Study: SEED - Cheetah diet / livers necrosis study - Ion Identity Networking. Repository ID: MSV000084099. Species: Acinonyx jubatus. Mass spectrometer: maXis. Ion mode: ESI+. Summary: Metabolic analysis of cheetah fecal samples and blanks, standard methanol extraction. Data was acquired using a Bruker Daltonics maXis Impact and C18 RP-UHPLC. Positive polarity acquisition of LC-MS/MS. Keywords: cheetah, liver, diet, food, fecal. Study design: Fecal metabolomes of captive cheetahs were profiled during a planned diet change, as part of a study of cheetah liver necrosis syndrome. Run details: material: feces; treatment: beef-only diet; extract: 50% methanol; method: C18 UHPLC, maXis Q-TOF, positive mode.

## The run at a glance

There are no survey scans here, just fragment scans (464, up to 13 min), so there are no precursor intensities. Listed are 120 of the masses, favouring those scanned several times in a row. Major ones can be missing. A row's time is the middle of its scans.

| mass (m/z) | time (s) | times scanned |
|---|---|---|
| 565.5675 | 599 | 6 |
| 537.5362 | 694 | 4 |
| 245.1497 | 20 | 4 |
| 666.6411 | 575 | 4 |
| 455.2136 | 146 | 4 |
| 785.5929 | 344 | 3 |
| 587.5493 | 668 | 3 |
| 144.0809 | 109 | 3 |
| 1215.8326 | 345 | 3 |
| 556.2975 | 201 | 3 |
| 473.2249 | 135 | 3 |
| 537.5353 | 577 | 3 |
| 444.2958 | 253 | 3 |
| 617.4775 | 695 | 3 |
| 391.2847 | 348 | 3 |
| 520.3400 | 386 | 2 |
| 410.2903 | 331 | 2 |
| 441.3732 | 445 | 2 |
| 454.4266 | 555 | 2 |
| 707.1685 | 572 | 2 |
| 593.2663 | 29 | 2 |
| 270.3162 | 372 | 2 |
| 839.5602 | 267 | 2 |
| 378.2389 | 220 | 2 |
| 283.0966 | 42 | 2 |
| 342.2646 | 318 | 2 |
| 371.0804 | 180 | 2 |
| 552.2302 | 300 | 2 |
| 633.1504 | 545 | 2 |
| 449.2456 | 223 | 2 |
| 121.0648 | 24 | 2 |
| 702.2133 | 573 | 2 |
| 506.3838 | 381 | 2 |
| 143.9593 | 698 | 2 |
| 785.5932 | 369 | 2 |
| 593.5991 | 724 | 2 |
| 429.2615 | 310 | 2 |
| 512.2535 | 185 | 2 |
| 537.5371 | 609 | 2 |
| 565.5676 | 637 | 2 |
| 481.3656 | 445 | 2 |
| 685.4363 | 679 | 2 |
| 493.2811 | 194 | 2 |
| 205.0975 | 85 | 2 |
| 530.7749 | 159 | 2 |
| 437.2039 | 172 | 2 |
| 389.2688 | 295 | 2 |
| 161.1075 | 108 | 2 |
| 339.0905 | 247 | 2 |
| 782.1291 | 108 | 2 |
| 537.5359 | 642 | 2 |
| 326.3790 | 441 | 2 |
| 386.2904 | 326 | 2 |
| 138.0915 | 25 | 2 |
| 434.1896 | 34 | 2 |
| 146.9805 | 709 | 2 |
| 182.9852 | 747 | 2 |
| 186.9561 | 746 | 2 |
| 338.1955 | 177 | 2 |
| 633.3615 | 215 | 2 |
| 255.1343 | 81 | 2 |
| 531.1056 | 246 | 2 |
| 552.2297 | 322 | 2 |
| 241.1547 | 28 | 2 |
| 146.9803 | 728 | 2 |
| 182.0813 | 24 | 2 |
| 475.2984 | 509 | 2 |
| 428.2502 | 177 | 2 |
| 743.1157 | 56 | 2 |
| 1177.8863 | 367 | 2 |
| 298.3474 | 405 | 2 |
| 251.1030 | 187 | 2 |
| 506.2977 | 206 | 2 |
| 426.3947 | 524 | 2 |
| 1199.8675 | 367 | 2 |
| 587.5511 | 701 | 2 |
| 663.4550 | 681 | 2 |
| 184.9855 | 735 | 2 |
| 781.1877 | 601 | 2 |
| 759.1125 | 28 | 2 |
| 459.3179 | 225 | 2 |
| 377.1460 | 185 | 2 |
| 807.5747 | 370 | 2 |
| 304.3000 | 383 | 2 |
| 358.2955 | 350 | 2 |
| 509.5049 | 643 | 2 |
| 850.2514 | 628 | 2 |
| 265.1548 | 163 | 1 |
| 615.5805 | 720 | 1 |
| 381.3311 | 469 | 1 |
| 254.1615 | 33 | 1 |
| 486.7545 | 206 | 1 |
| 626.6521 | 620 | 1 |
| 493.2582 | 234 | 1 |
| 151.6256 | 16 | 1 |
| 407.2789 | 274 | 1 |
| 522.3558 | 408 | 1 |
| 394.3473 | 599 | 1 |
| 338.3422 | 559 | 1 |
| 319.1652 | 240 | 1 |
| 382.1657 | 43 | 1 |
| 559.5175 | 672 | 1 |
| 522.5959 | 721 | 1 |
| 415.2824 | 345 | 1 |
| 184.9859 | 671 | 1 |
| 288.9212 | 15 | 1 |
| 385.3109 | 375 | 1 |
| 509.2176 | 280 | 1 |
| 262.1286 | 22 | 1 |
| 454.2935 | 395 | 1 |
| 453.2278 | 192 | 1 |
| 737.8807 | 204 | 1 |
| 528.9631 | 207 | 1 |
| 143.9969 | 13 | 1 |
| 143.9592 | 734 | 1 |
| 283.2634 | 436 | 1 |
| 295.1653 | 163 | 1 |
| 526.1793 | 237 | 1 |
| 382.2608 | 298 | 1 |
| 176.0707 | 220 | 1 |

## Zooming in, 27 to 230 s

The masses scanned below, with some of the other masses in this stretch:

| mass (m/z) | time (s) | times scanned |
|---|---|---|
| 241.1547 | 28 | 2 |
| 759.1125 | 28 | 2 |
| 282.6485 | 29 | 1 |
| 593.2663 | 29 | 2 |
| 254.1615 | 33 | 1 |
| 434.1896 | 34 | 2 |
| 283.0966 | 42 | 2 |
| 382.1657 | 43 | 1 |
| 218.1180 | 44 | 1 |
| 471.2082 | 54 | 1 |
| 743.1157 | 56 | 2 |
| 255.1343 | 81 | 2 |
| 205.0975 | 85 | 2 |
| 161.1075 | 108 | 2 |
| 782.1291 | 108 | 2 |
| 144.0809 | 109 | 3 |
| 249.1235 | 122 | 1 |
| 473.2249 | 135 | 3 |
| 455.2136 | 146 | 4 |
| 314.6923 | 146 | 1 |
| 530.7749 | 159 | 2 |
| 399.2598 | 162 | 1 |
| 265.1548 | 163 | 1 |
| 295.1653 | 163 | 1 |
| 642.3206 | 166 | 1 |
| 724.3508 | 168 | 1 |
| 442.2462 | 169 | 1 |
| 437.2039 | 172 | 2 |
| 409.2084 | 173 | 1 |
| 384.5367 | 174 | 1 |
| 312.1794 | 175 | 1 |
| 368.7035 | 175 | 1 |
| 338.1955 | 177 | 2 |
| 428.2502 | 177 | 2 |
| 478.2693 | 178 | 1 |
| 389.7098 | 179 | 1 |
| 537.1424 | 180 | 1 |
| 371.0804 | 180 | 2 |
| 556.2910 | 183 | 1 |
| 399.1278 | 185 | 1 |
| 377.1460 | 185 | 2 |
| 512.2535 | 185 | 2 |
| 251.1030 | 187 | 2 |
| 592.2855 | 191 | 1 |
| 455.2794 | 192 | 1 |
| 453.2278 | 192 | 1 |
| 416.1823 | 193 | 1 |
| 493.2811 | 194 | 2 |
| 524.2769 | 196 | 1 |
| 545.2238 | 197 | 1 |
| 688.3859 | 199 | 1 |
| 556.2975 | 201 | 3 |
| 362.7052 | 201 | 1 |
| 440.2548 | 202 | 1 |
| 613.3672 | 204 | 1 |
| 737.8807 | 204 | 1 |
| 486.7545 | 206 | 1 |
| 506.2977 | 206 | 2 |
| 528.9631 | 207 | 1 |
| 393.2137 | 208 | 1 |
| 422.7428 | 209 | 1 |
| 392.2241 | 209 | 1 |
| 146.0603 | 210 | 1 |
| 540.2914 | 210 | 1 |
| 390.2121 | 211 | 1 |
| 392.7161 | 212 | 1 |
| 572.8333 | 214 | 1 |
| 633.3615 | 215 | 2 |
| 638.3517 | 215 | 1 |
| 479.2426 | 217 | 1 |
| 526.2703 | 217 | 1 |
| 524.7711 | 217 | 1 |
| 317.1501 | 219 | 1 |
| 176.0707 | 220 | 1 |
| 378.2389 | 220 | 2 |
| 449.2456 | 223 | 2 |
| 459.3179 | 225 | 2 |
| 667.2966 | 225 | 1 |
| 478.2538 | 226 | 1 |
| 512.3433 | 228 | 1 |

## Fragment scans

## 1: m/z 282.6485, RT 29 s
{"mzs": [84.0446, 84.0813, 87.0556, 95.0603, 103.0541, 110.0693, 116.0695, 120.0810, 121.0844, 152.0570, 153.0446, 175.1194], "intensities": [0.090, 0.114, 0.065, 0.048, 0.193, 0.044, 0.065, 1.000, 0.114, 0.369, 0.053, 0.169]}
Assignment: Unknown.

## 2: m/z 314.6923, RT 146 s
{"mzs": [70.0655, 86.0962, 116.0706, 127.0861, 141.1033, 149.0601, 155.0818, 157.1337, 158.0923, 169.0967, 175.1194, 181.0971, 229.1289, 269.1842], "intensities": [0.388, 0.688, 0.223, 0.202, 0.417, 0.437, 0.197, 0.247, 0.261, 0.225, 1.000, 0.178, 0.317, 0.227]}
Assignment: Fragments with one fitting formula: 86.0962 C5H12N+, 70.0655 C4H8N+.

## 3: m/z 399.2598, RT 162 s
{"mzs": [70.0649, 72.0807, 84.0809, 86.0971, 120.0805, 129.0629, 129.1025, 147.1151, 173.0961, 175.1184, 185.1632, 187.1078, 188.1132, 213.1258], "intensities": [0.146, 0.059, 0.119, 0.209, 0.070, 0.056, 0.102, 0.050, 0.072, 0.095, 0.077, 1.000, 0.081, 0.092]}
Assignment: C19H35N4O5+; most likely C19H34N4O5 as [M+H]+. No structure assigned. Estimated probability 0.93. Class: Polypeptides.
Chance of each structure for C19H34N4O5 [M+H]+: 0.06 CC(C)CC(N)C(=O)NC(C(=O)N1CCCC1C(=O)NC(C)C(=O)O)C(C)C (in silico) | 0.04 CCC(C)C(N)C(=O)NC(C(=O)N1CCCC1C(=O)NC(C)C(=O)O)C(C)C (in silico) | 0.04 CCC(C)C(NC(=O)C(N)C(C)C)C(=O)N1CCCC1C(=O)NC(C)C(=O)O (in silico) | 0.86 other
Peak assignments: 70.0649 C4H8N+ | 72.0807 C4H10N+ | 84.0809 C5H10N+ | 86.0971 C5H12N+ | 120.0805 C8H10N+ | 129.1025 C6H13N2O+ | 173.0961 C12H13O+ | 175.1184 C6H15N4O2+ | 187.1078 C8H15N2O3+

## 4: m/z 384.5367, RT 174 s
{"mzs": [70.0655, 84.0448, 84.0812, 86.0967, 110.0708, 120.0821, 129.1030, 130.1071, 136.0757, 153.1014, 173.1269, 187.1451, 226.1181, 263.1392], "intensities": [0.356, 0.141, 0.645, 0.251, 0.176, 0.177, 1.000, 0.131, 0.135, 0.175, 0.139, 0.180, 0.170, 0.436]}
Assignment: Fragments with one fitting formula: 136.0757 C8H10NO+, 110.0708 C5H8N3+, 86.0967 C5H12N+, 84.0812 C5H10N+, 84.0448 C4H6NO+, 70.0655 C4H8N+.

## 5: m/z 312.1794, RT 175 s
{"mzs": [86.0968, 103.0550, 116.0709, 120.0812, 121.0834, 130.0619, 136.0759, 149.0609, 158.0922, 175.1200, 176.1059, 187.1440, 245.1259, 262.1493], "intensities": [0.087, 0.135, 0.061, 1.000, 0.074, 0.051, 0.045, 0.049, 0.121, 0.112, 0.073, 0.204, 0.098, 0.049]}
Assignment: Fragments with one fitting formula: 120.0812 C8H10N+, 116.0709 C5H10NO2+, 86.0968 C5H12N+.

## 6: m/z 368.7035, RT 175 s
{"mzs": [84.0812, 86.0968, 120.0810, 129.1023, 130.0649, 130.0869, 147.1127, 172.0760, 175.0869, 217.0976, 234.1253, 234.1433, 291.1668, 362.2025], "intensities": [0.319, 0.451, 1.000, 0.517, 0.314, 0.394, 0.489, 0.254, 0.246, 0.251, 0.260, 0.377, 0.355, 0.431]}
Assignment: Fragments with one fitting formula: 147.1127 C6H15N2O2+, 130.0869 C6H12NO2+, 130.0649 C9H8N+, 129.1023 C6H13N2O+, 120.0810 C8H10N+, 86.0968 C5H12N+, 84.0812 C5H10N+.

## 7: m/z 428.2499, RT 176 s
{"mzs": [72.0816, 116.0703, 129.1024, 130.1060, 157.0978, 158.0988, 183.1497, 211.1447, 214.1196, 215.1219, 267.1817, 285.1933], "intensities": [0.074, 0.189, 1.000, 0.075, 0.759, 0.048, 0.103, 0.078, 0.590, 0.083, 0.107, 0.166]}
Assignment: Tentatively CC(C)C(NC(=O)CN)C(=O)NCC(=O)NC(C(=O)N1CCCC1C(=O)O)C(C)C or a related isomer (C19H33N5O6, [M+H]+). Estimated probability 0.60. Class: Polypeptides.
Peak assignments: 72.0816 C4H10N+ | 116.0703 C5H10NO2+ | 129.1024 C6H13N2O+ | 157.0978 C7H13N2O2+ | 183.1497 C10H19N2O+ | 211.1447 C11H19N2O2+ | 267.1817 C13H23N4O2+ (C6H11NO4 lost)

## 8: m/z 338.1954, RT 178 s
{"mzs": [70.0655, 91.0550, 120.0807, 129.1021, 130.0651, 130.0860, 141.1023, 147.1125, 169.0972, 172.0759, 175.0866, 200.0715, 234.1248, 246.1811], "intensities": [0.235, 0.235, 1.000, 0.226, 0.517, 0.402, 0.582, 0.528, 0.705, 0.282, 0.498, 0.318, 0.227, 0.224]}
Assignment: Fragments with one fitting formula: 147.1125 C6H15N2O2+, 141.1023 C7H13N2O+, 130.0860 C6H12NO2+, 130.0651 C9H8N+, 129.1021 C6H13N2O+, 120.0807 C8H10N+, 70.0655 C4H8N+.

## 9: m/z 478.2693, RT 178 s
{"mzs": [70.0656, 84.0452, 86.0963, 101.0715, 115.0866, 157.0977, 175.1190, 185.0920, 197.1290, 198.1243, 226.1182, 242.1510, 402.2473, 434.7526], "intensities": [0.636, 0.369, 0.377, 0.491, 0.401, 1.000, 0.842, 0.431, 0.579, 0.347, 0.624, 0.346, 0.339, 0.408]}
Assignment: Fragments with one fitting formula: 157.0977 C7H13N2O2+, 115.0866 C5H11N2O+, 101.0715 C4H9N2O+, 86.0963 C5H12N+, 70.0656 C4H8N+. Candidate ion formulas, none certain: C20H40N5O6S+ 0.09.

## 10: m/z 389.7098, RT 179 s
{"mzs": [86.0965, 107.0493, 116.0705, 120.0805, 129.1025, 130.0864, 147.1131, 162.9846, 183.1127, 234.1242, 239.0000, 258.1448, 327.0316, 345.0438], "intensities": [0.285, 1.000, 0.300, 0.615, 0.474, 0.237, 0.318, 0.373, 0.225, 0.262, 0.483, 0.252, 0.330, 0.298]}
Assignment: Fragments with one fitting formula: 147.1131 C6H15N2O2+, 130.0864 C6H12NO2+, 129.1025 C6H13N2O+, 120.0805 C8H10N+, 116.0705 C5H10NO2+, 107.0493 C7H7O+, 86.0965 C5H12N+.

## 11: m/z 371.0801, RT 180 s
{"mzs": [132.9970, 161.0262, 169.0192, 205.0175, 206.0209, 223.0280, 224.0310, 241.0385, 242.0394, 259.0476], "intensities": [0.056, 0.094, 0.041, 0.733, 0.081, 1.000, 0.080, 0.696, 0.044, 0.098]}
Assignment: Likely metal adduct ion. This scan alone may not settle the call. Estimated probability 0.76.

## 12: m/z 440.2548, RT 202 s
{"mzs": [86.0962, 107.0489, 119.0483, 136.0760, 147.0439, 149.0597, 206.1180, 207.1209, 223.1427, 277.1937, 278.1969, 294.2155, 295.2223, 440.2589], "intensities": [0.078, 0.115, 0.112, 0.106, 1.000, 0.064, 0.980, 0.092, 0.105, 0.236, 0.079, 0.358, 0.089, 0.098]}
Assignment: C25H34N3O4+; most likely C25H33N3O4 as [M+H]+. No structure assigned. Estimated probability 0.96.
Chance of each structure for C25H33N3O4 [M+H]+: 0.13 NCCCCN(CCCNC(=O)CCc1ccc(O)cc1)C(=O)C=Cc1ccc(O)cc1 (in silico) | 0.09 O=C(C=Cc1ccc(O)cc1)NCCCCNCCCNC(=O)CCc1ccc(O)cc1 (in silico) | 0.78 other
Peak assignments: 86.0962 C5H12N+ | 107.0489 C7H7O+ | 119.0483 C8H7O+ | 136.0760 C8H10NO+ | 147.0439 C9H7O2+ | 149.0597 C9H9O2+ | 206.1180 C12H16NO2+ | 440.2589 precursor

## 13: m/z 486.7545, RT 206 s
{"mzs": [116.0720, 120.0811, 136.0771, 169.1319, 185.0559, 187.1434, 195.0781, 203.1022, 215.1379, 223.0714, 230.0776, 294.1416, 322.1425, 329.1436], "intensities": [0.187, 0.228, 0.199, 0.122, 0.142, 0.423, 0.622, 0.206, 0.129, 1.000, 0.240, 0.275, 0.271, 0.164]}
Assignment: Fragments with one fitting formula: 120.0811 C8H10N+.

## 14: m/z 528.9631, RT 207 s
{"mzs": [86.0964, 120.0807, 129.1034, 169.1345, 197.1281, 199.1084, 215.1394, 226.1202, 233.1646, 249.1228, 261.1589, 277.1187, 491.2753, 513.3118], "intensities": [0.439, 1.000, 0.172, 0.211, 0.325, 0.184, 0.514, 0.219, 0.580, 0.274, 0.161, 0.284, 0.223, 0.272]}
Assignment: Fragments with one fitting formula: 120.0807 C8H10N+, 86.0964 C5H12N+.

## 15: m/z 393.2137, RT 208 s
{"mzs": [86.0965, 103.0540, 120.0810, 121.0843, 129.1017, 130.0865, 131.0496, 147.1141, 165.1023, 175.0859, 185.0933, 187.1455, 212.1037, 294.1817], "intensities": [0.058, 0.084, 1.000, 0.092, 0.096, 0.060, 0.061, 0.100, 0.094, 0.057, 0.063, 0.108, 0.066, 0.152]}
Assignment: C19H29N4O5+; most likely C19H28N4O5 as [M+H]+. No structure assigned. Estimated probability 0.96.
Peak assignments: 86.0965 C5H12N+ | 103.0540 C8H7+ | 120.0810 C8H10N+ | 129.1017 C6H13N2O+ | 130.0865 C6H12NO2+ | 131.0496 C9H7O+ | 165.1023 C9H13N2O+ | 175.0859 C10H11N2O+ | 212.1037 C9H14N3O3+ (C10H15NO2 lost) | 294.1817 C15H24N3O3+ (C4H5NO2 lost)

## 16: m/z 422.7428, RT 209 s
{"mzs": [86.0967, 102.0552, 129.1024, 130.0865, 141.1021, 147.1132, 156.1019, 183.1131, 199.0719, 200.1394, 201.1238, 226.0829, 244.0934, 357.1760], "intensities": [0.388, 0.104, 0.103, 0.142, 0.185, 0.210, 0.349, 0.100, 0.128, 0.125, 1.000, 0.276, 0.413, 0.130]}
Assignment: Fragments with one fitting formula: 156.1019 C8H14NO2+, 147.1132 C6H15N2O2+, 141.1021 C7H13N2O+, 130.0865 C6H12NO2+, 129.1024 C6H13N2O+, 102.0552 C4H8NO2+, 86.0967 C5H12N+.

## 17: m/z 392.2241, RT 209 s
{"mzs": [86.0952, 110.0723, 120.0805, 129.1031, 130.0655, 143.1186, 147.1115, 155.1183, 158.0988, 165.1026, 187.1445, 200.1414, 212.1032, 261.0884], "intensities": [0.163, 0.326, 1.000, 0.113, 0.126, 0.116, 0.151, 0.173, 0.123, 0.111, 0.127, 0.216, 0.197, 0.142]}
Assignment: Fragments with one fitting formula: 165.1026 C9H13N2O+, 155.1183 C8H15N2O+, 130.0655 C9H8N+, 120.0805 C8H10N+.

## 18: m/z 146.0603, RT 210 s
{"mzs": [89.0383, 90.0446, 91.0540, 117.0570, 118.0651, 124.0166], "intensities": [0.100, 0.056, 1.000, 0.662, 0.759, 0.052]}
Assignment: Ion formula C9H8NO+; adduct and structure open. Estimated probability 1.00.
Peak assignments: 89.0383 C7H5+ (C2H3NO lost) | 91.0540 C7H7+ (C2HNO lost) | 117.0570 C8H7N+• | 118.0651 C8H8N+ (CO lost)

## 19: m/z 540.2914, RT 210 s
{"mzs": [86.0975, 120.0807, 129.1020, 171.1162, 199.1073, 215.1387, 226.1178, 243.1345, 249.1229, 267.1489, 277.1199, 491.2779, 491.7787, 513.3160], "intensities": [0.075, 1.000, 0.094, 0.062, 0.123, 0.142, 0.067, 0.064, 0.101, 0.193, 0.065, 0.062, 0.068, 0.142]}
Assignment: Fragments with one fitting formula: 129.1020 C6H13N2O+, 120.0807 C8H10N+.

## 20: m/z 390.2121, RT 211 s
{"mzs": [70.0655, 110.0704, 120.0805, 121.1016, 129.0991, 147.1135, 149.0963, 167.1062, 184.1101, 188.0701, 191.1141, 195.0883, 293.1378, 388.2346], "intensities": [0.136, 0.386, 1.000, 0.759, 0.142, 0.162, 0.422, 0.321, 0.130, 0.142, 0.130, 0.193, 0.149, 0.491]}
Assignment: Best ion formula, uncertain: C18H32NO8+. Estimated probability 0.52.
Peak assignments: 70.0655 C4H8N+ | 120.0805 C8H10N+ | 121.1016 C9H13+ | 149.0963 C10H13O+ | 167.1062 C10H15O2+ | 188.0701 C11H10NO2+ | 195.0883 C10H13NO3+• | 293.1378 C16H21O5+

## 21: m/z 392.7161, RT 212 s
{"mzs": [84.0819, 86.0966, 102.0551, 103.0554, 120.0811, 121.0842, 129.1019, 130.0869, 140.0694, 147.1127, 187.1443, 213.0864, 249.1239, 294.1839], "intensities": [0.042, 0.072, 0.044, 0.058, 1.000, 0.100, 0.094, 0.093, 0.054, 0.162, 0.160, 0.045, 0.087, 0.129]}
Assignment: Fragments with one fitting formula: 147.1127 C6H15N2O2+, 129.1019 C6H13N2O+, 120.0811 C8H10N+, 86.0966 C5H12N+.

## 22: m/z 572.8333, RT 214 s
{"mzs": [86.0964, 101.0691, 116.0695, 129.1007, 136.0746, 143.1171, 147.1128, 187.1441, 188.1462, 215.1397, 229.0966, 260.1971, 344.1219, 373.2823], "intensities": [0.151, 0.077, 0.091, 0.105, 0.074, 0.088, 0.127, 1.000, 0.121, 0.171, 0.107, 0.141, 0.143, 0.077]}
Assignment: Fragments with one fitting formula: 147.1128 C6H15N2O2+, 86.0964 C5H12N+.

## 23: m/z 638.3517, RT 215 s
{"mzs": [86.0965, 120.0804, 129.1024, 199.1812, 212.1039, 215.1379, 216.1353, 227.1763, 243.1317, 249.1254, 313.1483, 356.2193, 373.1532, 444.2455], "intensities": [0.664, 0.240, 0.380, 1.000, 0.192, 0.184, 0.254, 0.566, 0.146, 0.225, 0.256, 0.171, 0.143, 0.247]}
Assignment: Fragments with one fitting formula: 129.1024 C6H13N2O+, 120.0804 C8H10N+, 86.0965 C5H12N+.

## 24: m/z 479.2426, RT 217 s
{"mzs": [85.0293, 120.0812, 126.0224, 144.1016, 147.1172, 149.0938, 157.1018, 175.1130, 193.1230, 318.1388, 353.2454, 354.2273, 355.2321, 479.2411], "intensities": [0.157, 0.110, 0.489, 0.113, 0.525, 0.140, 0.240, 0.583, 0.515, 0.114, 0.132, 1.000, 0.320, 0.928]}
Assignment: Fragments with one fitting formula: 157.1018 C12H13+, 147.1172 C11H15+, 144.1016 C7H14NO2+, 120.0812 C8H10N+.

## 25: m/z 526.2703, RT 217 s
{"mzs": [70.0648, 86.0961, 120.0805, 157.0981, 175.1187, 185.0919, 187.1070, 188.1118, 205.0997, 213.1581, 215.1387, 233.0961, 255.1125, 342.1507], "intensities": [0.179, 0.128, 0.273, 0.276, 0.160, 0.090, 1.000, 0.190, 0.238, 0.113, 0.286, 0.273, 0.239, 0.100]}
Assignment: Fragments with one fitting formula: 120.0805 C8H10N+, 86.0961 C5H12N+, 70.0648 C4H8N+.

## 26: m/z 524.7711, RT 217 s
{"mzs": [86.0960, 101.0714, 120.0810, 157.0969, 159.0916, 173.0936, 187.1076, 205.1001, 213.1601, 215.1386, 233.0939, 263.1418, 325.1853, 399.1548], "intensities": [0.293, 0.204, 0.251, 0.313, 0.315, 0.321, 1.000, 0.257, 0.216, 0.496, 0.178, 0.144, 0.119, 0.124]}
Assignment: Fragments with one fitting formula: 159.0916 C10H11N2+, 157.0969 C7H13N2O2+, 120.0810 C8H10N+, 101.0714 C4H9N2O+, 86.0960 C5H12N+.

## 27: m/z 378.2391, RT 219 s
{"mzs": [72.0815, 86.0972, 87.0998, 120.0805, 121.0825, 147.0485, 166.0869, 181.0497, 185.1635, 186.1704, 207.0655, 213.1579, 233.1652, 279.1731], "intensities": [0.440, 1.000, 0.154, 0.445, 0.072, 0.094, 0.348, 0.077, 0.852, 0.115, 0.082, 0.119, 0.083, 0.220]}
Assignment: C20H32N3O4+; most likely C20H31N3O4 as [M+H]+. No structure assigned. Estimated probability 0.98. Class: Polypeptides.
Chance of each structure for C20H31N3O4 [M+H]+: 0.19 Val-Leu-Phe, CC(C)CC(NC(=O)C(N)C(C)C)C(=O)NC(Cc1ccccc1)C(=O)O | 0.08 Val-Ile-Phe, CCC(C)C(NC(=O)C(N)C(C)C)C(=O)NC(Cc1ccccc1)C(=O)O | 0.73 other
Peak assignments: 72.0815 C4H10N+ | 86.0972 C5H12N+ | 120.0805 C8H10N+ | 166.0869 C9H12NO2+ | 181.0497 C9H9O4+ (C11H23N3 lost) | 207.0655 C11H11O4+ (C9H21N3 lost) | 233.1652 C14H21N2O+ (C6H11NO3 lost) | 279.1731 C18H21N3+•

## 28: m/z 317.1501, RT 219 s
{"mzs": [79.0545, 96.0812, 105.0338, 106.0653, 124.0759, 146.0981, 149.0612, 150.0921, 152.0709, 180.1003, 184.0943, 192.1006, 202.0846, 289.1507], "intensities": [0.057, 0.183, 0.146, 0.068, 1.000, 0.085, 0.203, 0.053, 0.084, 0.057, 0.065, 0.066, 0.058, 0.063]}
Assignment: C17H21N2O4+; most likely C17H20N2O4 as [M+H]+. No structure assigned. Estimated probability 0.89.
Peak assignments: 79.0545 C6H7+ | 96.0812 C6H10N+ | 105.0338 C7H5O+ | 106.0653 C7H8N+ | 124.0759 C7H10NO+ (C10H11NO3 lost) | 150.0921 C9H12NO+ (C8H9NO3 lost) | 152.0709 C8H10NO2+ (C9H11NO2 lost)

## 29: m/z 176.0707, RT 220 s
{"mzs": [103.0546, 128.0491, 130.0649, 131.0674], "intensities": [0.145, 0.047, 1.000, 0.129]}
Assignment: Likely Indole-3-acetic acid, O=C(O)Cc1c[nH]c2ccccc12 (C10H9NO2, [M+H]+). Estimated probability 0.71.
Chance of each structure for C10H9NO2 [M+H]+: 0.71 Indole-3-acetic acid, O=C(O)Cc1c[nH]c2ccccc12 | 0.29 other
Peak assignments: 103.0546 C8H7+ (C2H3NO2 lost) | 128.0491 C9H6N+ (CH4O2 lost) | 130.0649 C9H8N+ indolylmethyl (quinolinium)

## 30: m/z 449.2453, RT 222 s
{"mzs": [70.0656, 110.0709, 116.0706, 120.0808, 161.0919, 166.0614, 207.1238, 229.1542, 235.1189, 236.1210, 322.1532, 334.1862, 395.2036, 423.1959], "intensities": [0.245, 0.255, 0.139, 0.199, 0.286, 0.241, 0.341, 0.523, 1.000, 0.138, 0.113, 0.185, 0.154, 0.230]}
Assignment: Probably not a sample metabolite as such: magnesium adduct ion, MgC17H37N4O8+. Estimated probability 0.81.

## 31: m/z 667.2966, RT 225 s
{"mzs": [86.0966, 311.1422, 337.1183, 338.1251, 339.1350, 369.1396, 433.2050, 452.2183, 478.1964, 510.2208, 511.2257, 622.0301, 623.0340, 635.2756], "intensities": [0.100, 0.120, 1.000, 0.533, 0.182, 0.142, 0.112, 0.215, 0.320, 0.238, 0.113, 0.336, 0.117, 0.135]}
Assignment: C34H43N4O10+; most likely C34H42N4O10 as [M+H]+. No structure assigned. Estimated probability 0.88. Class: Tetrapyrroles and derivatives. This scan alone may not settle the call.
Chance of each structure for C34H42N4O10 [M+H]+: 0.13 COC(=O)C1C(=O)c2c([nH]c(CC3NC(=O)C(C)=C3CCO)c2C)C1c1[nH]c(CC2NC(=O)C(C(O)CO)=C2C)c(C)c1CCC(=O)O (in silico) | 0.87 other
Peak assignments: 86.0966 C5H12N+ | 337.1183 C19H17N2O4+ | 338.1251 C19H18N2O4+• | 339.1350 C19H19N2O4+ | 369.1396 C15H21N4O7+ | 433.2050 C18H31N3O9+• | 452.2183 C25H30N3O5+ | 478.1964 C26H28N3O6+ (C8H15NO4 lost) | 510.2208 C24H34N2O10+•

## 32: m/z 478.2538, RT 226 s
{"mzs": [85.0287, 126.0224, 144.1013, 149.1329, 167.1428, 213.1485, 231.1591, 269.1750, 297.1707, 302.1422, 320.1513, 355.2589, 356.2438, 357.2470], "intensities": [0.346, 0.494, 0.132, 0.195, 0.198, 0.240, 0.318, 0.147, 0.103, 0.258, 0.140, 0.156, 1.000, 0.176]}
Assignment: Fragments with one fitting formula: 167.1428 C11H19O+, 149.1329 C11H17+, 85.0287 C4H5O2+.

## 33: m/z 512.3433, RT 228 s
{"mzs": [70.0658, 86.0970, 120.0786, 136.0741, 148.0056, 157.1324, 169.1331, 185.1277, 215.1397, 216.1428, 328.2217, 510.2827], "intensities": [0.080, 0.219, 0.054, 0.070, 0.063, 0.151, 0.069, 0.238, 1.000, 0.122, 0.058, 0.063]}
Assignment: C25H46N5O6+; most likely C25H45N5O6 as [M+H]+. No structure assigned. Estimated probability 0.94. Class: Polypeptides.
Peak assignments: 70.0658 C4H8N+ | 86.0970 C5H12N+ | 169.1331 C9H17N2O+ | 185.1277 C9H17N2O2+ | 215.1397 C10H19N2O3+

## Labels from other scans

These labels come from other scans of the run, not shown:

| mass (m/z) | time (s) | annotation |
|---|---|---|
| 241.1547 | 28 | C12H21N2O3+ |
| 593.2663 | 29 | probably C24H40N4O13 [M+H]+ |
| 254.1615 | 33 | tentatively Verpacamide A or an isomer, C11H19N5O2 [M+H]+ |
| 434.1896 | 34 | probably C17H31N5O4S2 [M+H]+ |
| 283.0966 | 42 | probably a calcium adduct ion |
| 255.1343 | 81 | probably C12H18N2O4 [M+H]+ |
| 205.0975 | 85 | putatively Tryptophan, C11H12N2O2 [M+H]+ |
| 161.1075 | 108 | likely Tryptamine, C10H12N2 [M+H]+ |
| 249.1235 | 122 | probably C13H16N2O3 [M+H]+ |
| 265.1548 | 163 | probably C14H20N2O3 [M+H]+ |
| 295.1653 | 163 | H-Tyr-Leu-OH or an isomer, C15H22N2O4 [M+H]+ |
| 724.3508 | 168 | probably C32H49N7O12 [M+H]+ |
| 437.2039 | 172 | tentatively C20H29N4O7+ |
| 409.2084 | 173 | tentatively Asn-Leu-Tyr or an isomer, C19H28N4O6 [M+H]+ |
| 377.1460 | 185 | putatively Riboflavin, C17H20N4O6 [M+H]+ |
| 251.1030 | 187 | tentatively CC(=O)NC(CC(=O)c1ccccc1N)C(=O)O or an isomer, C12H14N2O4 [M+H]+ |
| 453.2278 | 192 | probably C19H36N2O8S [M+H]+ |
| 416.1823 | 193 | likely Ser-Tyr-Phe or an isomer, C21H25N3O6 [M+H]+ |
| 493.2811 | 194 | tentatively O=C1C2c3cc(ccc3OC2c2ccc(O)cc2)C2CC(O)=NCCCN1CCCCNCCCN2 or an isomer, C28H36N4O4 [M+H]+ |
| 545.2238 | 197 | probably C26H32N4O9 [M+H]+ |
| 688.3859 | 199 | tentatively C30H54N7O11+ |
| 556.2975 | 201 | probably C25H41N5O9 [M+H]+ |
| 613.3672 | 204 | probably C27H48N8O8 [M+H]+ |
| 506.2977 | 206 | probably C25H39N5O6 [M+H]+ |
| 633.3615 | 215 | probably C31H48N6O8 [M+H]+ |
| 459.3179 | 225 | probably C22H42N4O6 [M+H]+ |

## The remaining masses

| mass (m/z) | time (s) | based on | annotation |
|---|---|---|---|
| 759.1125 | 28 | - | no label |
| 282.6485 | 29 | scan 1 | no label |
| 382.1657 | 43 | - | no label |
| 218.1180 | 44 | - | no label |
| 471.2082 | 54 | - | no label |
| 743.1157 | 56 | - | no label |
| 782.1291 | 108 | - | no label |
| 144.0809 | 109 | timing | probably [M+H-NH3]+ of the molecule that gives 161.1075 (likely Tryptamine) |
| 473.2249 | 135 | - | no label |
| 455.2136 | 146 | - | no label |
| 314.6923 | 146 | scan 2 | no label |
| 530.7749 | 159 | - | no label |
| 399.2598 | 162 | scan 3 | probably C19H34N4O5 [M+H]+ |
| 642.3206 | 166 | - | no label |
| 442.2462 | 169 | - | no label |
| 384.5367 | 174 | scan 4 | no label |
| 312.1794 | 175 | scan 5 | no label |
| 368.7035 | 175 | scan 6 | no label |
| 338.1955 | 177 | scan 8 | no label |
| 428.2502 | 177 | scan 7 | tentatively CC(C)C(NC(=O)CN)C(=O)NCC(=O)NC(C(=O)N1CCCC1C(=O)O)C(C)C or an isomer, C19H33N5O6 [M+H]+ |
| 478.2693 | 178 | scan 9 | no label |
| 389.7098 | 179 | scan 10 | no label |
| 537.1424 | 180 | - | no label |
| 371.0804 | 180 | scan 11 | probably a metal adduct ion |
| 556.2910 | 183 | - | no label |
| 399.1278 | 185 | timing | probably [M+Na]+ of the molecule that gives 377.1460 (putatively Riboflavin) |
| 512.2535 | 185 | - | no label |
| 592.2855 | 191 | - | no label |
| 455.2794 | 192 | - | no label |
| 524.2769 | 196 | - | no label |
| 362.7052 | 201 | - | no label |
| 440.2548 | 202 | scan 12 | probably C25H33N3O4 [M+H]+ |
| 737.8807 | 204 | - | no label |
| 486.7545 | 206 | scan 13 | no label |
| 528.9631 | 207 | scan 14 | no label |
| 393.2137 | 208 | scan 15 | probably C19H28N4O5 [M+H]+ |
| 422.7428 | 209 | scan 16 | no label |
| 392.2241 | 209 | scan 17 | no label |
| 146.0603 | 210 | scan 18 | C9H8NO+ |
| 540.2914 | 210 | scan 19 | no label |
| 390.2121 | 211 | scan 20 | tentatively C18H32NO8+ |
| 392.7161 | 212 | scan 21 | no label |
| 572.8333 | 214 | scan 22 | no label |
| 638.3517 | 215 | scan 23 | no label |
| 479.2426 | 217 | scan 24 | no label |
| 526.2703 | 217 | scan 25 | no label |
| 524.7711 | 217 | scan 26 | no label |
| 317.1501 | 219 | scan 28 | probably C17H20N2O4 [M+H]+ |
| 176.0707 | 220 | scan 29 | likely Indole-3-acetic acid, C10H9NO2 [M+H]+ |
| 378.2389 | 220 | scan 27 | probably C20H31N3O4 [M+H]+ |
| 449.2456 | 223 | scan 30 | probably a magnesium adduct ion |
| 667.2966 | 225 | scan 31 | probably C34H42N4O10 [M+H]+ |
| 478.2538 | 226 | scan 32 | no label |
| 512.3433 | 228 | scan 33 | probably C25H45N5O6 [M+H]+ |

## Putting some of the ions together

- At 108 s, 2 masses probably come from one molecule, likely Tryptamine (C10H12N2): 161.1075 [M+H]+ and 144.0809 [M+H-NH3]+.
- At 185 s, 2 masses probably come from one molecule, putatively Riboflavin (C17H20N4O6): 377.1460 [M+H]+ and 399.1278 [M+Na]+.